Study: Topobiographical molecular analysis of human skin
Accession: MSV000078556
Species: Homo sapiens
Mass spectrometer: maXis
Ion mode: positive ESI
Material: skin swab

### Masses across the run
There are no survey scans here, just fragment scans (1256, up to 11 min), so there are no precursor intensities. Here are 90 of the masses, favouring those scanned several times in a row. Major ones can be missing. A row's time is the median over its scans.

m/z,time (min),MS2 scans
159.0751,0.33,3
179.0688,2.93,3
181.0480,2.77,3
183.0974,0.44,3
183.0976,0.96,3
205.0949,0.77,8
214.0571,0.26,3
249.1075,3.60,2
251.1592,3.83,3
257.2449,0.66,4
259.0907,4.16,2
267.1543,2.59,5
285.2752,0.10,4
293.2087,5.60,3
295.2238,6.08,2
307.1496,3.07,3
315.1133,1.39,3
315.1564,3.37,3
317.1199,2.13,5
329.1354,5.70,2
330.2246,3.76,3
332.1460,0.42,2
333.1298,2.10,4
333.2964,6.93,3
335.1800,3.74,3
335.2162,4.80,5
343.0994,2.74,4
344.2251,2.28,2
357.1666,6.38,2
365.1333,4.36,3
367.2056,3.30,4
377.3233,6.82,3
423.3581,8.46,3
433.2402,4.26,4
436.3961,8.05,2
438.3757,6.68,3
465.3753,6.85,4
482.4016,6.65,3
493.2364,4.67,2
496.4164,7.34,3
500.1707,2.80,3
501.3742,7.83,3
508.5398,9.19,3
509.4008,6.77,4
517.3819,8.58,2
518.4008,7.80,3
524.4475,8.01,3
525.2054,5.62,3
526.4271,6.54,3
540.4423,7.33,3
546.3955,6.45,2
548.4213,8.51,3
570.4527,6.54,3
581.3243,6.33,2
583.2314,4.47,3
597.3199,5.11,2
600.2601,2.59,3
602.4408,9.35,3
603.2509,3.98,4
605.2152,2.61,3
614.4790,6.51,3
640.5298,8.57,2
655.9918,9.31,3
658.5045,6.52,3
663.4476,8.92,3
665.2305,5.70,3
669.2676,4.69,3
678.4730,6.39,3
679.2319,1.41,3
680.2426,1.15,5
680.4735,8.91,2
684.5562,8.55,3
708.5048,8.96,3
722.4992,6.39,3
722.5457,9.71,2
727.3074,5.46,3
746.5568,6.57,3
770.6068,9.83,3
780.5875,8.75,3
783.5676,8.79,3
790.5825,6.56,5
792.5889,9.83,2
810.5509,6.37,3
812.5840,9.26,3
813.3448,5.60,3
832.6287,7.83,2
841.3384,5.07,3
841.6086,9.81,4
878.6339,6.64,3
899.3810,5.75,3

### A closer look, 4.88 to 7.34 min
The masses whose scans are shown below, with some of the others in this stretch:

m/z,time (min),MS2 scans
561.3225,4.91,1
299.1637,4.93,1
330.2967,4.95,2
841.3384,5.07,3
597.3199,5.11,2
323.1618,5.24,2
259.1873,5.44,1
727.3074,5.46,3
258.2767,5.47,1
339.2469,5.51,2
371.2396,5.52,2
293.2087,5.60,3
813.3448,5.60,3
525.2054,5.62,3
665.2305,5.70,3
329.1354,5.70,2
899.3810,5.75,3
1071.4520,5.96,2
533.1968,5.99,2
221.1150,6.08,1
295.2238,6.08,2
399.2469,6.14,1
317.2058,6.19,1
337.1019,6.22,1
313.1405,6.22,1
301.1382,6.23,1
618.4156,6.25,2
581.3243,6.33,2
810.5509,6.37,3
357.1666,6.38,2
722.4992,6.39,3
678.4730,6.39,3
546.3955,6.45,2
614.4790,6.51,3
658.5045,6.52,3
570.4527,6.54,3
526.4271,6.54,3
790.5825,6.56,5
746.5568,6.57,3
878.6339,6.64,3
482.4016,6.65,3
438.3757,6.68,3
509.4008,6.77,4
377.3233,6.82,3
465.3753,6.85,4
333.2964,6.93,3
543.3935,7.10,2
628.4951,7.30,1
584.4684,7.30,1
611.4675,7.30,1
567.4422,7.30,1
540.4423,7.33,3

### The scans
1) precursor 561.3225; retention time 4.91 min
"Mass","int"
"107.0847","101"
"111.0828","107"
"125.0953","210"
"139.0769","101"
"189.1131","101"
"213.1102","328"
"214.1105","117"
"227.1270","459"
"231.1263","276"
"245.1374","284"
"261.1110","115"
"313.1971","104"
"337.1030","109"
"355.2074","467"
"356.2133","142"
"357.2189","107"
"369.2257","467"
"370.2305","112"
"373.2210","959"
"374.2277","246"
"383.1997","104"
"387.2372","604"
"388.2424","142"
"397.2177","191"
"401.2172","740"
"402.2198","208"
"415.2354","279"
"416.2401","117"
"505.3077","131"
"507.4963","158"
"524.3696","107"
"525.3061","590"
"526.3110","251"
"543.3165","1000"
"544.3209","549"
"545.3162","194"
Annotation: Best ion formula, uncertain: C28H49O11+.
Peak formulas, by exact mass:
- 107.0847 = C8H11+
- 125.0953 = C8H13O+
- 189.1131 = C9H17O4+
- 213.1102 = C11H17O4+
- 227.1270 = C12H19O4+
- 245.1374 = C12H21O5+
- 261.1110 = C15H17O4+
- 313.1971 = C17H29O5+
- 355.2074 = C19H31O6+
- 369.2257 = C20H33O6+ loss of C8H16O5
- 373.2210 = C19H33O7+ loss of C9H16O4
- 383.1997 = C20H31O7+ loss of C8H18O4
- 387.2372 = C20H35O7+ loss of C8H14O4
- 397.2177 = C21H33O7+ loss of C7H16O4
- 401.2172 = C20H33O8+ loss of C8H16O3
- 525.3061 = C28H45O9+ loss of 2 H2O
- 543.3165 = C28H47O10+ loss of H2O

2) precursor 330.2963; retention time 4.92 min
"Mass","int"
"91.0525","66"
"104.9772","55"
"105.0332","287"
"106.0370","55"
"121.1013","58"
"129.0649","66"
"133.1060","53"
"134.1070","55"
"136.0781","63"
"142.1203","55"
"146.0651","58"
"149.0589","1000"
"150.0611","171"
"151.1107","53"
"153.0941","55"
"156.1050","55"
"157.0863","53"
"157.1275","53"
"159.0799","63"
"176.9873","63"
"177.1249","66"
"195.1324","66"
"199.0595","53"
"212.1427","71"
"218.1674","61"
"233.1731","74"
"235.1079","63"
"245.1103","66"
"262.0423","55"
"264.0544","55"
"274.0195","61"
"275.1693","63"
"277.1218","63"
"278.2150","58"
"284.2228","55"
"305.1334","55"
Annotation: Best ion formula, uncertain: C19H40NO3+. This scan alone may not settle the call.

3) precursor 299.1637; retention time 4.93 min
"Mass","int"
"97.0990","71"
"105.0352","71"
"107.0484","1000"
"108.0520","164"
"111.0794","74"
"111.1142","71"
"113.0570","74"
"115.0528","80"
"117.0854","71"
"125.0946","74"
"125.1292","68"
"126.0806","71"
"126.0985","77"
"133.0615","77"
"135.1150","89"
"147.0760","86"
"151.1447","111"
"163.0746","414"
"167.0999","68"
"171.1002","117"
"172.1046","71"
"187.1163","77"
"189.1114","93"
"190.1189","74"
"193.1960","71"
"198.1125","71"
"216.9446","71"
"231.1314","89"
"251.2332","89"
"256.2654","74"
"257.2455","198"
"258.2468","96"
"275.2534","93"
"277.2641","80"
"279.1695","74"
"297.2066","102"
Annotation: Best ion formula, uncertain: C19H23O3+. Confidence 0.58.
Peak formulas, by exact mass:
- 97.0990 = C7H13+
- 107.0484 = C7H7O+ loss of C12H16O2
- 111.0794 = C7H11O+ loss of C12H12O2
- 115.0528 = C9H7+ loss of C10H16O3
- 125.0946 = C8H13O+ loss of C11H10O2
- 135.1150 = C10H15+ loss of C9H8O3
- 163.0746 = C10H11O2+ loss of C9H12O
- 171.1002 = C9H15O3+ loss of C10H8

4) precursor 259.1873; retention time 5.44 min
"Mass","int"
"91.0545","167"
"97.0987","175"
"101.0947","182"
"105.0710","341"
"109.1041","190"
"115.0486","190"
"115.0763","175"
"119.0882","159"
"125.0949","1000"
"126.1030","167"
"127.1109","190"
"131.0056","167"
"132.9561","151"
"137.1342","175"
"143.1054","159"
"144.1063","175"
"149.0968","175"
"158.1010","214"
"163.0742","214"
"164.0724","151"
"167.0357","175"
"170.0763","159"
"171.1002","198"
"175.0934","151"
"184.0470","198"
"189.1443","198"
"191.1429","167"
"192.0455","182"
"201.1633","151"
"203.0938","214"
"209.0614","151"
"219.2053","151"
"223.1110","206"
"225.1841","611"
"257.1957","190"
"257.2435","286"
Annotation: Best ion formula, uncertain: C14H27O4+. This scan alone may not settle the call.

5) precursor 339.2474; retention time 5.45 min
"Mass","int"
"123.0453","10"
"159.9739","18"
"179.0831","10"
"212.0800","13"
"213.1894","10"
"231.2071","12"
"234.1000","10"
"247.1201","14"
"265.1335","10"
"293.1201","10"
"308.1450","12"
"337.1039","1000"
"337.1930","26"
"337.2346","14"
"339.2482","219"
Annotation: Best ion formula, uncertain: C18H36NaO4+. This scan alone may not settle the call. Some main peaks are unassigned, so the spectrum may be mixed.

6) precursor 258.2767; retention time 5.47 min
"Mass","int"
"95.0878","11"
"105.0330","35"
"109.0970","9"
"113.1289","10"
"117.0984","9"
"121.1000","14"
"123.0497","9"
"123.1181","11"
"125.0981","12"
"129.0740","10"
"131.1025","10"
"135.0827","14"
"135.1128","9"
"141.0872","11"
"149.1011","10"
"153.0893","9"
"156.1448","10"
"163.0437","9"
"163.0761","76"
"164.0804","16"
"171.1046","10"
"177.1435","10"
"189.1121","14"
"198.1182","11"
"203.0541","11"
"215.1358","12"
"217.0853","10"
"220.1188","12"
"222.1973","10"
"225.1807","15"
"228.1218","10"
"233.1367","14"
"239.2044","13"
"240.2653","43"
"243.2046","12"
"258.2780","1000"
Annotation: Best ion formula, uncertain: C16H36NO+. This scan alone may not settle the call.

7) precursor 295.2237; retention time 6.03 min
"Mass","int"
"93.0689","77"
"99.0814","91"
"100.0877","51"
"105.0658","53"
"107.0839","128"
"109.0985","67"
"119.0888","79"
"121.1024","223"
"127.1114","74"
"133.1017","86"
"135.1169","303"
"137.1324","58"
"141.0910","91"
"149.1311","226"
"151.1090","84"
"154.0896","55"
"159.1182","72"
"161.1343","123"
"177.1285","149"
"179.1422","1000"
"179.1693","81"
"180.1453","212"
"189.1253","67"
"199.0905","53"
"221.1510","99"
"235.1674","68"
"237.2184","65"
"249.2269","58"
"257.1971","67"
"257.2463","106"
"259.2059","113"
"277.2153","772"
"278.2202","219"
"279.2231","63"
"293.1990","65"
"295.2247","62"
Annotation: Best ion formula, uncertain: C18H31O3+. This scan alone may not settle the call. Confidence 0.80.
Peak formulas, by exact mass:
- 93.0689 = C7H9+
- 99.0814 = C6H11O+ loss of C12H20O2
- 107.0839 = C8H11+ loss of C10H20O3
- 127.1114 = C8H15O+ loss of C10H16O2
- 133.1017 = C10H13+ loss of C8H18O3
- 135.1169 = C10H15+ loss of C8H16O3
- 137.1324 = C10H17+ loss of C8H14O3
- 141.0910 = C8H13O2+ loss of C10H18O
- 149.1311 = C11H17+ loss of C7H14O3
- 177.1285 = C12H17O+ loss of C6H14O2
- 179.1422 = C12H19O+ loss of C6H12O2
- 221.1510 = C14H21O2+ loss of C4H10O
- 235.1674 = C15H23O2+ loss of C3H8O
- 237.2184 = C16H29O+ loss of C2H2O2
- 259.2059 = C18H27O+ loss of 2 H2O
- 277.2153 = C18H29O2+ loss of H2O
- 295.2247 = C18H31O3+ (precursor)

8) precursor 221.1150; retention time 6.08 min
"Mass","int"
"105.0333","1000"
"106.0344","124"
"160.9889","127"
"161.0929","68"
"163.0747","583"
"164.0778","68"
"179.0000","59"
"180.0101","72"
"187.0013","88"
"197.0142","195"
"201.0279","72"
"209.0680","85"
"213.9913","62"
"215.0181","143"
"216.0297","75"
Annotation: Ion C13H17O3+, likely [M+H]+ of C13H16O3; structure open. Confidence 0.78.
Peak formulas, by exact mass:
- 105.0333 = C7H5O+ loss of C6H12O2
- 163.0747 = C10H11O2+ loss of C3H6O

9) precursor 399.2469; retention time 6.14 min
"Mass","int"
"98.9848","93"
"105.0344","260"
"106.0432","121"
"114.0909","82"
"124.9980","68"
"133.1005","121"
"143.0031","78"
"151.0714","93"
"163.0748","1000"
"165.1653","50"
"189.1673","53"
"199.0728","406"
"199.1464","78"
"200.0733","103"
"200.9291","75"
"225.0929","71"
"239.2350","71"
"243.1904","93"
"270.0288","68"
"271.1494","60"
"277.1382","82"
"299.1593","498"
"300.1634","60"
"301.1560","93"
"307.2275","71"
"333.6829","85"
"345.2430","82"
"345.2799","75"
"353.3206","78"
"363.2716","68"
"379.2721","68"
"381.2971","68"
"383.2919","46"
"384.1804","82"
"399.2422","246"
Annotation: Tentatively Tri(butoxyethyl)phosphate, CCCCOCCOP(=O)(OCCOCCCC)OCCOCCCC (C18H39O7P, [M+H]+). Confidence 0.57.
Peak formulas, by exact mass:
- 98.9848 = H4O4P+
- 105.0344 = C7H5O+
- 124.9980 = C2H6O4P+
- 133.1005 = C10H13+
- 163.0748 = C10H11O2+
- 199.1464 = C15H19+
- 239.2350 = C16H31O+
- 299.1593 = C12H28O6P+ loss of C6H12O
- 301.1560 = C15H26O4P+
Ranked candidates for C18H39O7P [M+H]+:
- Tri(butoxyethyl)phosphate, CCCCOCCOP(=O)(OCCOCCCC)OCCOCCCC, p=0.57
- none of these, p=0.43

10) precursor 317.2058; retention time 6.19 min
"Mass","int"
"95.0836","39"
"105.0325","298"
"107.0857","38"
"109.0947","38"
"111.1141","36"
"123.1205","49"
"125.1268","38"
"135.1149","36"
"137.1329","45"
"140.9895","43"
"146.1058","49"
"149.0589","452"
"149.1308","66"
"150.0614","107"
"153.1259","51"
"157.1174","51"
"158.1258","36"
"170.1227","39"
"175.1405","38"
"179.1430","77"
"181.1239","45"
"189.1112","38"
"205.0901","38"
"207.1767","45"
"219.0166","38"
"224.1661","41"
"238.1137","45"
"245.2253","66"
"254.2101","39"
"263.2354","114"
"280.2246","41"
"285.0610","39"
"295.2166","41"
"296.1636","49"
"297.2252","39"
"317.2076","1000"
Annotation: Best ion formula, uncertain: C18H30NaO3+. Another ion of the same compound would help confirm this. Confidence 0.85.
Peak formulas, by exact mass:
- 105.0325 = C7H5O+
- 107.0857 = C8H11+
- 137.1329 = C10H17+ loss of C8H13NaO3
- 149.0589 = C9H9O2+
- 179.1430 = C12H19O+ loss of C6H11NaO2
- 317.2076 = C18H30NaO3+ (precursor)

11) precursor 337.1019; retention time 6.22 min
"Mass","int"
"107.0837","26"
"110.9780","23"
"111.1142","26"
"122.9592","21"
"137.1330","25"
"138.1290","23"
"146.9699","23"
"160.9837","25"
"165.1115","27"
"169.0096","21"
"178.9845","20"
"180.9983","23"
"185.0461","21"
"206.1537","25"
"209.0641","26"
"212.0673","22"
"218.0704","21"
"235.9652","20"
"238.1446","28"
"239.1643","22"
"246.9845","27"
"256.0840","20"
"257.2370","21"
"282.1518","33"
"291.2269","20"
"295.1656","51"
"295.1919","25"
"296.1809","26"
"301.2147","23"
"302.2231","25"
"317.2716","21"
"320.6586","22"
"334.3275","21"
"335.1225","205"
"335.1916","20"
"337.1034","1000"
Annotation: The ion is C18H18NaO5+. Another ion of the same compound would help confirm this.

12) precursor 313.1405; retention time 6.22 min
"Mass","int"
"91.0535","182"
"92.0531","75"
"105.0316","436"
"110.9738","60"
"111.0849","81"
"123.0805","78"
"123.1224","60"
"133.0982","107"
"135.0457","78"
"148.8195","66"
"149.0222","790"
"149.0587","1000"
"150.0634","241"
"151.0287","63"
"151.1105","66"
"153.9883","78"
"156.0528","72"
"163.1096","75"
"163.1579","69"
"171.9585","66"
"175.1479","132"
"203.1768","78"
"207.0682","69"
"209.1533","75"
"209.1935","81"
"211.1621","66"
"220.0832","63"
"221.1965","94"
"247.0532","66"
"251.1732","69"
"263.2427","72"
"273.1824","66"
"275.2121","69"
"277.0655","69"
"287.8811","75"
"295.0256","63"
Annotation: Best ion formula, uncertain: C17H22NaO4+. Confidence 0.63.
Peak formulas, by exact mass:
- 91.0535 = C7H7+
- 123.0805 = C8H11O+ loss of C9H11NaO3
- 149.0222 = C8H5O3+ loss of C9H17NaO
- 149.0587 = C9H9O2+ loss of C8H13NaO2
- 151.1105 = C10H15O+ loss of C7H7NaO3
- 175.1479 = C13H19+ loss of C4H3NaO4
- 209.1533 = C13H21O2+ loss of C4HNaO2

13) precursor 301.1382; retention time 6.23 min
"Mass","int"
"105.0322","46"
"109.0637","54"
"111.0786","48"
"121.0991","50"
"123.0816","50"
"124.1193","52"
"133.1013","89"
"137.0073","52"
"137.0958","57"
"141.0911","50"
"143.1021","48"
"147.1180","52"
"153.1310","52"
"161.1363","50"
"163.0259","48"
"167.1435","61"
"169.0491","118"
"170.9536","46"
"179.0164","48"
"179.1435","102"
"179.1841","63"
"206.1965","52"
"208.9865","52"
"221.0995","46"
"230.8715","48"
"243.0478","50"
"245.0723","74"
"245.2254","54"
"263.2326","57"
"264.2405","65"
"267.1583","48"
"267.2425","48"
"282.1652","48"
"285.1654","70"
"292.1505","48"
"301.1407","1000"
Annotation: Best ion formula, uncertain: C16H22NaO4+. This scan alone may not settle the call.

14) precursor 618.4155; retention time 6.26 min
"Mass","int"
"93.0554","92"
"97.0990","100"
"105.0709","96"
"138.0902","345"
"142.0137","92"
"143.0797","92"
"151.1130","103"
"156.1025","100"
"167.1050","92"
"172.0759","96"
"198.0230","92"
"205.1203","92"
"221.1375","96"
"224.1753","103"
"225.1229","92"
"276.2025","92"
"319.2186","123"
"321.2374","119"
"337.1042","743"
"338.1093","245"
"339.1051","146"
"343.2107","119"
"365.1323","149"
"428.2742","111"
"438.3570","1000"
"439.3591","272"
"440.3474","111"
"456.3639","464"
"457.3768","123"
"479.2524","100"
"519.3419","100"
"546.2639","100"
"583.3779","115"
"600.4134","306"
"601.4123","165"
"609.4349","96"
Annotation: Tentatively the lipid HexCer 26:2;O4 (C32H59NO10, [M+H]+). This scan alone may not settle the call. Confidence 0.51.
Peak formulas, by exact mass:
- 93.0554 = C3H9O3+
- 97.0990 = C7H13+
- 105.0709 = C8H9+
- 138.0902 = C8H12NO+
- 142.0137 = C5H4NO4+
- 156.1025 = C8H14NO2+
- 167.1050 = C10H15O2+
- 172.0759 = C11H10NO+
- 198.0230 = C4H8NO8+
- 205.1203 = C13H17O2+
- 221.1375 = C10H21O5+
- 321.2374 = C20H33O3+
- 339.1051 = C16H19O8+
- 343.2107 = C18H31O6+
- 438.3570 = C26H48NO4+ loss of C6H12O6
- 440.3474 = C29H46NO2+
- 456.3639 = C26H50NO5+ loss of C6H10O5
- 583.3779 = C32H55O9+ loss of H2O + NH3
- 600.4134 = C32H58NO9+ loss of H2O

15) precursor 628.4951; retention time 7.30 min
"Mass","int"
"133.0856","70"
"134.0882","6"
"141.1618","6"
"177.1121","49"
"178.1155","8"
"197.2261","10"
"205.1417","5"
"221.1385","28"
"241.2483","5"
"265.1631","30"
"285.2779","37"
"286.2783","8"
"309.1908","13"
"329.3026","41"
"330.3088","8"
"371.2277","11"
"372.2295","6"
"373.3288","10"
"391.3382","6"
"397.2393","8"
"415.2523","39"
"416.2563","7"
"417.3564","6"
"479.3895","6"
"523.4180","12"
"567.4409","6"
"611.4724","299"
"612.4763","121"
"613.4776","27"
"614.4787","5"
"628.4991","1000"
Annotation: [M+NH4]+ of C32H66O10; a weak lead is CCCCCCCCCCCCCCOCCOCCOCCOCCOCCOCCOCCOCCOCCO or something close to it. Confidence 0.52.
Peak formulas, by exact mass:
- 133.0856 = C6H13O3+
- 177.1121 = C8H17O4+
- 221.1385 = C10H21O5+
- 265.1631 = C12H25O6+
- 285.2779 = C18H37O2+
- 309.1908 = C14H29O7+
- 329.3026 = C20H41O3+
- 415.2523 = C18H39O10+
- 523.4180 = C28H59O8+ loss of C4H11NO2
- 611.4724 = C32H67O10+ loss of NH3
- 628.4991 = C32H70NO10+ (precursor)

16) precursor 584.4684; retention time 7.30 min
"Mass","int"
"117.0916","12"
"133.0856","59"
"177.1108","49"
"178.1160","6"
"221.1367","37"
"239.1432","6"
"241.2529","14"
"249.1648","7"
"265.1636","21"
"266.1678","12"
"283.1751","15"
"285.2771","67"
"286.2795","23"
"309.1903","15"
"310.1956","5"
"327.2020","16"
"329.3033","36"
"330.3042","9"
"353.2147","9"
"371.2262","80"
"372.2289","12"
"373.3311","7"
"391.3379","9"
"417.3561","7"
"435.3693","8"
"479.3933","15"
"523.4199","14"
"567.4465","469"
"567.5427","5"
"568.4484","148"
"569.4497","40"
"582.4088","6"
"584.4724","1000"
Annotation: [M+NH4]+ of C30H62O9; a weak lead is CCCCCCCCCCCCCCOCCOCCOCCOCCOCCOCCOCCOCCO or something close to it. Confidence 0.52.
Peak formulas, by exact mass:
- 133.0856 = C6H13O3+
- 177.1108 = C8H17O4+
- 221.1367 = C10H21O5+
- 265.1636 = C12H25O6+
- 285.2771 = C18H37O2+
- 371.2262 = C16H35O9+
- 567.4465 = C30H63O9+ loss of NH3
- 584.4724 = C30H66NO9+ (precursor)

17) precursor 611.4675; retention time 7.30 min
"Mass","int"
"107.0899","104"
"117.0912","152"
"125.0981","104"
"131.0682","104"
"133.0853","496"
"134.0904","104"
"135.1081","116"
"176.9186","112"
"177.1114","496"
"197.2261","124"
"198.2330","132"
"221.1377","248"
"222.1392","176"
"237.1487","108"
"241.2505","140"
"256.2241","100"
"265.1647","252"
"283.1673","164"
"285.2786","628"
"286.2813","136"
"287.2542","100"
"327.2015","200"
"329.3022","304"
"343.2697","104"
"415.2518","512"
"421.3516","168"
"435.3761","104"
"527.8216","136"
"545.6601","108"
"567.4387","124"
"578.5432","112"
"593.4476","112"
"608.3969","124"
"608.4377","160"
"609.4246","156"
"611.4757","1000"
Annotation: Comes out with scan 15, and together they fit one molecule, C32H66O10, as [M+NH4]+ there and [M+H]+ here. That would make the ion C32H67O10+.
Peak formulas, by exact mass:
- 117.0912 = C6H13O2+
- 131.0682 = C6H11O3+
- 133.0853 = C6H13O3+
- 177.1114 = C8H17O4+
- 197.2261 = C14H29+
- 221.1377 = C10H21O5+
- 237.1487 = C14H21O3+
- 241.2505 = C16H33O+
- 265.1647 = C12H25O6+
- 283.1673 = C19H23O2+
- 285.2786 = C18H37O2+
- 287.2542 = C17H35O3+
- 327.2015 = C14H31O8+
- 329.3022 = C20H41O3+
- 415.2518 = C18H39O10+ loss of C14H28
- 421.3516 = C23H49O6+ loss of C9H18O4
- 567.4387 = C30H63O9+ loss of C2H4O
- 611.4757 = C32H67O10+ (precursor)
Ranked candidates for C32H66O10 [M+H]+:
- CCCCCCCCCCCCCCOCCOCCOCCOCCOCCOCCOCCOCCOCCO, p=0.38
- none of these, p=0.62

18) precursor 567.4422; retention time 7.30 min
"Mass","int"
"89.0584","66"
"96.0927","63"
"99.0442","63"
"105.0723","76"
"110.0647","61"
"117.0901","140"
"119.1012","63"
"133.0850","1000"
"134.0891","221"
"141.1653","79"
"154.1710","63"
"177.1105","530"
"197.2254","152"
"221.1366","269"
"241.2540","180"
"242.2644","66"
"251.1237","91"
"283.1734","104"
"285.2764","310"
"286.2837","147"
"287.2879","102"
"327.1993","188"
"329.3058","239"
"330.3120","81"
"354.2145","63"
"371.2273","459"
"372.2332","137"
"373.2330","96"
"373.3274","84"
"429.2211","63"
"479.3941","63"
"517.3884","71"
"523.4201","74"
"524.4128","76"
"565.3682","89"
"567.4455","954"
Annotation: Elutes with scan 16, and together they fit one molecule, C30H62O9, as [M+NH4]+ there and [M+H]+ here. So this ion is probably C30H63O9+.
Peak formulas, by exact mass:
- 89.0584 = C4H9O2+
- 99.0442 = C5H7O2+
- 117.0901 = C6H13O2+
- 133.0850 = C6H13O3+
- 177.1105 = C8H17O4+
- 197.2254 = C14H29+
- 221.1366 = C10H21O5+
- 241.2540 = C16H33O+
- 251.1237 = C14H19O4+
- 283.1734 = C12H27O7+
- 285.2764 = C18H37O2+
- 327.1993 = C14H31O8+
- 329.3058 = C20H41O3+
- 371.2273 = C16H35O9+ loss of C14H28
- 373.3274 = C22H45O4+ loss of C8H18O5
- 479.3941 = C26H55O7+ loss of C4H8O2
- 523.4201 = C28H59O8+ loss of C2H4O
- 567.4455 = C30H63O9+ (precursor)
Ranked candidates for C30H62O9 [M+H]+:
- CCCCCCCCCCCCCCOCCOCCOCCOCCOCCOCCOCCOCCO, p=0.49
- none of these, p=0.51

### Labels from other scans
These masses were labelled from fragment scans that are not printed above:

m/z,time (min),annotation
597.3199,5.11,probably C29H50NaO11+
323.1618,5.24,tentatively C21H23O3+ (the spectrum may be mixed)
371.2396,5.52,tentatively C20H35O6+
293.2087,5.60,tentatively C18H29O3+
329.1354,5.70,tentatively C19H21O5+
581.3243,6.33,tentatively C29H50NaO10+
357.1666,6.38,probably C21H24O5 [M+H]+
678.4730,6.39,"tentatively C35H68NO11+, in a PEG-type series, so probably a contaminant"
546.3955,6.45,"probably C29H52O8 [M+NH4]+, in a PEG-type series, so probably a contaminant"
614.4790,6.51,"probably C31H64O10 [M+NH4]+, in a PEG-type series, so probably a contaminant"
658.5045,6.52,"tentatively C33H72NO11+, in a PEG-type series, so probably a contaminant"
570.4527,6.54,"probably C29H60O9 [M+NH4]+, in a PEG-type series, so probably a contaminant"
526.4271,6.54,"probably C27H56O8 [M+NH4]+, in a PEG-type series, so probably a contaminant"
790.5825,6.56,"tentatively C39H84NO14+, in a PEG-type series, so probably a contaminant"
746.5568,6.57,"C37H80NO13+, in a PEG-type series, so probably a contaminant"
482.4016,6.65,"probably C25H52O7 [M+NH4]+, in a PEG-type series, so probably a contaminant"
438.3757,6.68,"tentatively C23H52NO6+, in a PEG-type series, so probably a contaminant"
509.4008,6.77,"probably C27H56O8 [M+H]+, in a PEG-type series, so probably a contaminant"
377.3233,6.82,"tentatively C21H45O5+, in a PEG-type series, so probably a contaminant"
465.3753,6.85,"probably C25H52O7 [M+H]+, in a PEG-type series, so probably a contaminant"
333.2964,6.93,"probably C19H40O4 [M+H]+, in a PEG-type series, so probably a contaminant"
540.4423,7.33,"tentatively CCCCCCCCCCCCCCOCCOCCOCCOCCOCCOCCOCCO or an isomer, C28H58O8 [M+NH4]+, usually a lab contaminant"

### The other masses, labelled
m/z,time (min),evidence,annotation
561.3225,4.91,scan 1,tentatively C28H49O11+
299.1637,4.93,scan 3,tentatively C19H23O3+
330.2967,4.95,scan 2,tentatively C19H40NO3+
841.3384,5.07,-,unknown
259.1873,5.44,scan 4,tentatively C14H27O4+
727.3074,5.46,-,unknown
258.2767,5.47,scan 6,tentatively C16H36NO+
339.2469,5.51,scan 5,tentatively C18H36NaO4+ (the spectrum may be mixed)
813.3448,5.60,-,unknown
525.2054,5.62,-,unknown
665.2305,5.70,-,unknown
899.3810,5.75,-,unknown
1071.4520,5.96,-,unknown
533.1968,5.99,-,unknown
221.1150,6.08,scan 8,probably C13H16O3 [M+H]+
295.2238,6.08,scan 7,tentatively C18H31O3+
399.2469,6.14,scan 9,"tentatively Tri(butoxyethyl)phosphate, C18H39O7P [M+H]+, usually a lab contaminant"
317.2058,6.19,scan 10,tentatively C18H30NaO3+
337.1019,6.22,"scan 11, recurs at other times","probably C18H18NaO5+ (perhaps background, or a peak's tail)"
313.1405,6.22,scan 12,tentatively C17H22NaO4+
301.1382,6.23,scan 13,tentatively C16H22NaO4+
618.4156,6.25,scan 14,"tentatively HexCer 26:2;O4, C32H59NO10 [M+H]+"
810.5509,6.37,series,"likely an ethoxylated polymer, one of a series 44.026 Da apart in neutral mass"
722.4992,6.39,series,"likely an ethoxylated polymer, one of a series 44.026 Da apart in neutral mass"
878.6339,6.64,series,"likely an ethoxylated polymer, one of a series 44.026 Da apart in neutral mass"
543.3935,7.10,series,"likely an ethoxylated polymer, one of a series 44.026 Da apart in neutral mass"
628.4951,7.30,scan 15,"tentatively CCCCCCCCCCCCCCOCCOCCOCCOCCOCCOCCOCCOCCOCCO or an isomer, C32H66O10 [M+NH4]+, usually a lab contaminant"
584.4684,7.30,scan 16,"tentatively CCCCCCCCCCCCCCOCCOCCOCCOCCOCCOCCOCCOCCO or an isomer, C30H62O9 [M+NH4]+, usually a lab contaminant"
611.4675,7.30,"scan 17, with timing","probably [M+H]+ of the molecule that gives 628.4951 (tentatively CCCCCCCCCCCCCCOCCOCCOCCOCCOCCOCCOCCOCCOCCO or an isomer), usually a lab contaminant"
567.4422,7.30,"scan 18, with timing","probably [M+H]+ of the molecule that gives 584.4684 (tentatively CCCCCCCCCCCCCCOCCOCCOCCOCCOCCOCCOCCOCCO or an isomer), usually a lab contaminant"

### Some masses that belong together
- At 7.30 min, 2 masses probably come from one molecule, tentatively CCCCCCCCCCCCCCOCCOCCOCCOCCOCCOCCOCCOCCOCCO or an isomer (C32H66O10), usually a lab contaminant: 628.4951 [M+NH4]+ and 611.4675 [M+H]+.
- At 7.30 min, 2 masses probably come from one molecule, tentatively CCCCCCCCCCCCCCOCCOCCOCCOCCOCCOCCOCCOCCO or an isomer (C30H62O9), usually a lab contaminant: 584.4684 [M+NH4]+ and 567.4422 [M+H]+.